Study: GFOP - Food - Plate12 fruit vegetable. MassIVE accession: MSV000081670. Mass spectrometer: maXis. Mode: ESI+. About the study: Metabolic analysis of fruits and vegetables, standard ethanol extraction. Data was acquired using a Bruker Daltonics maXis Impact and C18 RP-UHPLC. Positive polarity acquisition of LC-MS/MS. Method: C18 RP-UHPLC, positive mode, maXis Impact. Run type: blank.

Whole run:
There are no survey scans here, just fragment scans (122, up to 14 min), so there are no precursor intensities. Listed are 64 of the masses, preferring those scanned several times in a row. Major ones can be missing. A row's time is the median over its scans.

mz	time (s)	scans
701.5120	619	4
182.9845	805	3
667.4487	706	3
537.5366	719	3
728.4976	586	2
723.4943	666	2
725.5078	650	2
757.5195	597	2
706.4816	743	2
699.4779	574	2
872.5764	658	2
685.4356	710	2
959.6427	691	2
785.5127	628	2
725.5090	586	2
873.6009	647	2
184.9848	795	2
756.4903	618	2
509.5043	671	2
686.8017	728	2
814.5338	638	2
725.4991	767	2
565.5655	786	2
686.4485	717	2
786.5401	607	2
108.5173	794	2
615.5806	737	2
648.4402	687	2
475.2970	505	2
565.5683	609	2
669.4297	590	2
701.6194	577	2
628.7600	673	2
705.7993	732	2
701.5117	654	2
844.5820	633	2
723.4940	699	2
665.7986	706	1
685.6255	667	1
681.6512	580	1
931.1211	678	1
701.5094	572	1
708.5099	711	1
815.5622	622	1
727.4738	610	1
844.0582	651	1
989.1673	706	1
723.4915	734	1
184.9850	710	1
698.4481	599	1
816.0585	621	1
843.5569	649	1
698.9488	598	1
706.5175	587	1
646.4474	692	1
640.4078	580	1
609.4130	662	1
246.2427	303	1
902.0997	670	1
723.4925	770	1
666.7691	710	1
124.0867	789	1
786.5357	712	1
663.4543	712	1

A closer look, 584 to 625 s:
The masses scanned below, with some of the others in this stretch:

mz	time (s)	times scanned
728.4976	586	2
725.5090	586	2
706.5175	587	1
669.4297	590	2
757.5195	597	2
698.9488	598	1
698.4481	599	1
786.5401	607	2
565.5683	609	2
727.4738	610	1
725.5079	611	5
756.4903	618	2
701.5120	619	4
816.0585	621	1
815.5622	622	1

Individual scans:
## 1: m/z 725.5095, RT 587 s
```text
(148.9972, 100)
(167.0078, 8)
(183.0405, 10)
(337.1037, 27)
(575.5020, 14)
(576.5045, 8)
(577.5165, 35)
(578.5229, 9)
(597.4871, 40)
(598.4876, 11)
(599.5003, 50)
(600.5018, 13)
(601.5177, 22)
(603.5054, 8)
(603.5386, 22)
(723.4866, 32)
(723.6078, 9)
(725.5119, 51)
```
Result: Likely formula C39H75O8P ([M+Na]+, ion C39H75NaO8P+).
Assigned peaks:
- 148.9972: C2H7NaO4P+
- 167.0078: C2H9NaO5P+
- 599.5003: C37H68NaO4+
- 601.5177: C37H70NaO4+
- 725.5119: C39H75NaO8P+ precursor

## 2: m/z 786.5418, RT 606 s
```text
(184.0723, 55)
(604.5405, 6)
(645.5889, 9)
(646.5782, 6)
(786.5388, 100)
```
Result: Ion formula probably C44H78NNaO7P+. Another ion of the same compound would help confirm this.

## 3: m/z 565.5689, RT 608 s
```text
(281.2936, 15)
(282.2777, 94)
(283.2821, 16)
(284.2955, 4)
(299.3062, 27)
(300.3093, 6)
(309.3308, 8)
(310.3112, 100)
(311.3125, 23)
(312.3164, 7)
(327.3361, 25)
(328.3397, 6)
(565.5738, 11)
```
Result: [M+H]+ of C36H72N2O2; a weak lead is N-[2-(hexadecanoylamino)ethyl]octadecanamide, CCCCCCCCCCCCCCCCCC(=O)NCCNC(=O)CCCCCCCCCCCCCCC or something close to it. Likely class: Fatty Acyls.
Assigned peaks:
- 281.2936: C18H37N2+
- 282.2777: C18H36NO+
- 284.2955: C18H38NO+
- 299.3062: C18H39N2O+
- 310.3112: C20H40NO+
- 327.3361: C20H43N2O+
Candidates for C36H72N2O2 [M+H]+, with the chance of each:
- N-[2-(hexadecanoylamino)ethyl]octadecanamide, CCCCCCCCCCCCCCCCCC(=O)NCCNC(=O)CCCCCCCCCCCCCCC: 0.43
- other: 0.57

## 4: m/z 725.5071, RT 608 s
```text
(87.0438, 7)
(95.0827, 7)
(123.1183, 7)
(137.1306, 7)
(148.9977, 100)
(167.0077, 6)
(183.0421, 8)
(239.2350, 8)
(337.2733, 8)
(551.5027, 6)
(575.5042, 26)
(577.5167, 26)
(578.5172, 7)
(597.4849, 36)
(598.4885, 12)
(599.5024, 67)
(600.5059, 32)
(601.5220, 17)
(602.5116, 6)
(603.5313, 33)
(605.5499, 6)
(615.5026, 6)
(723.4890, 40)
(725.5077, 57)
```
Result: Likely formula C39H75O8P ([M+Na]+, ion C39H75NaO8P+).
Assigned peaks:
- 87.0438: C4H7O2+
- 148.9977: C2H7NaO4P+
- 167.0077: C2H9NaO5P+
- 599.5024: C37H68NaO4+
- 603.5313: C37H72NaO4+
- 605.5499: C37H74NaO4+
- 725.5077: C39H75NaO8P+ precursor

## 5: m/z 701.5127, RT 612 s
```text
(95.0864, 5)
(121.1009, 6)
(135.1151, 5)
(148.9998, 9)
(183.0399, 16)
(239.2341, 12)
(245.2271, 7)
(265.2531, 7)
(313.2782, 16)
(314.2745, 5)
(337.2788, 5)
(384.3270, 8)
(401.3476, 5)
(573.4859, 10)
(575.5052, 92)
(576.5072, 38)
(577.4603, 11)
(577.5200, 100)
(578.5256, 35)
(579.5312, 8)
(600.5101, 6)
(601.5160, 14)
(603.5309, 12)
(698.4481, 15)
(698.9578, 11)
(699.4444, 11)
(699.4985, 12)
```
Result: [M+H]+ of C39H73O8P; a weak lead is CCCCCC=CCC=CCCCCCCCC(=O)OCC(COP(=O)(O)OCC)OC(=O)CCCCCCCCCCCCCCC or something close to it.
Assigned peaks:
- 95.0864: C7H11+
- 121.1009: C9H13+
- 148.9998: C4H6O4P+
- 245.2271: C18H29+
- 265.2531: C18H33O+
- 573.4859: C37H65O4+
- 575.5052: C37H67O4+
- 577.4603: C32H66O6P+
- 577.5200: C37H69O4+
- 601.5160: C39H69O4+
- 603.5309: C39H71O4+ (loss of H3PO4)

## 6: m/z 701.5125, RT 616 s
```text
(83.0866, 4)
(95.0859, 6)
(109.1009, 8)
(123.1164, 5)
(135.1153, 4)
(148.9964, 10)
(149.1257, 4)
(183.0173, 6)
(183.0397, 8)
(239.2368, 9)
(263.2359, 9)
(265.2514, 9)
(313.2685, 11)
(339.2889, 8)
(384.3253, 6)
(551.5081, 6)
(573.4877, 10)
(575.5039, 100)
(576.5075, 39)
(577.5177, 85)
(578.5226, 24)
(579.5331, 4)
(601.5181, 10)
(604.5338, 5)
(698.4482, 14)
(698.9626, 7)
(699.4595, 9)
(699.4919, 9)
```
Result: [M+H]+ of C39H73O8P; a weak lead is CCCCCC=CCC=CCCCCCCCC(=O)OCC(COP(=O)(O)OCC)OC(=O)CCCCCCCCCCCCCCC or something close to it. Likely class: Glycerophospholipids.
Assigned peaks:
- 95.0859: C7H11+
- 109.1009: C8H13+
- 123.1164: C9H15+
- 239.2368: C16H31O+
- 263.2359: C18H31O+
- 265.2514: C18H33O+
- 339.2889: C21H39O3+
- 573.4877: C37H65O4+
- 575.5039: C37H67O4+
- 577.5177: C37H69O4+
- 579.5331: C37H71O4+
- 601.5181: C39H69O4+

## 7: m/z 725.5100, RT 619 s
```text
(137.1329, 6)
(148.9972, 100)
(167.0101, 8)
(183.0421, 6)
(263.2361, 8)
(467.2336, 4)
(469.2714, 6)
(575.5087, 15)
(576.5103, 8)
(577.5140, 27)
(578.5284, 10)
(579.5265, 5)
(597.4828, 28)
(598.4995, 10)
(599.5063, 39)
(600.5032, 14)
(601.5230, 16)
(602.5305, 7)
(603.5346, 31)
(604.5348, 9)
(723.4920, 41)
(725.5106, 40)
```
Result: Likely formula C39H75O8P ([M+Na]+, ion C39H75NaO8P+).
Assigned peaks:
- 137.1329: C10H17+
- 148.9972: C2H7NaO4P+
- 469.2714: C23H43NaO6P+
- 603.5346: C37H72NaO4+
- 725.5106: C39H75NaO8P+ precursor

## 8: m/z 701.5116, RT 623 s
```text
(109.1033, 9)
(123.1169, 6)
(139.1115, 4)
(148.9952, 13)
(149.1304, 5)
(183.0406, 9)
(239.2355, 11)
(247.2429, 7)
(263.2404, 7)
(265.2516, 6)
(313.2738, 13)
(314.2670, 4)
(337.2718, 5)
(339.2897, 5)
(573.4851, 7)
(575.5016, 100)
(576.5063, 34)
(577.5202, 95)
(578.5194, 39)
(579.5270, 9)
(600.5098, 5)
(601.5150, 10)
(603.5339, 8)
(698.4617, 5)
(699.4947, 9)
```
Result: [M+H]+ of C39H73O8P; a weak lead is CCCCCC=CCC=CCCCCCCCC(=O)OCC(COP(=O)(O)OCC)OC(=O)CCCCCCCCCCCCCCC or something close to it. Likely class: Glycerophospholipids.
Assigned peaks:
- 123.1169: C9H15+
- 183.0406: C5H12O5P+
- 239.2355: C16H31O+
- 247.2429: C18H31+
- 265.2516: C18H33O+
- 313.2738: C19H37O3+
- 337.2718: C21H37O3+
- 339.2897: C21H39O3+
- 573.4851: C37H65O4+
- 575.5016: C37H67O4+
- 577.5202: C37H69O4+
- 603.5339: C39H71O4+ (loss of H3PO4)

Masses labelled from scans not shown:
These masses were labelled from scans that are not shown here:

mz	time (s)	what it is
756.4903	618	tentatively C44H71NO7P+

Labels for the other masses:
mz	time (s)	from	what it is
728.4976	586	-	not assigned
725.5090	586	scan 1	probably C39H75O8P [M+Na]+
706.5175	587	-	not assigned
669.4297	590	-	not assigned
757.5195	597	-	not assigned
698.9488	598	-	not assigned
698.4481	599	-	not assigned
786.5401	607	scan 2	tentatively C44H78NNaO7P+
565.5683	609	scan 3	tentatively N-[2-(hexadecanoylamino)ethyl]octadecanamide or an isomer, C36H72N2O2 [M+H]+, usually a lab contaminant
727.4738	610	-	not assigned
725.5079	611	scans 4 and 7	probably C39H75O8P [M+Na]+
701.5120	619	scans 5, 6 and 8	tentatively CCCCCC=CCC=CCCCCCCCC(=O)OCC(COP(=O)(O)OCC)OC(=O)CCCCCCCCCCCCCCC or an isomer, C39H73O8P [M+H]+
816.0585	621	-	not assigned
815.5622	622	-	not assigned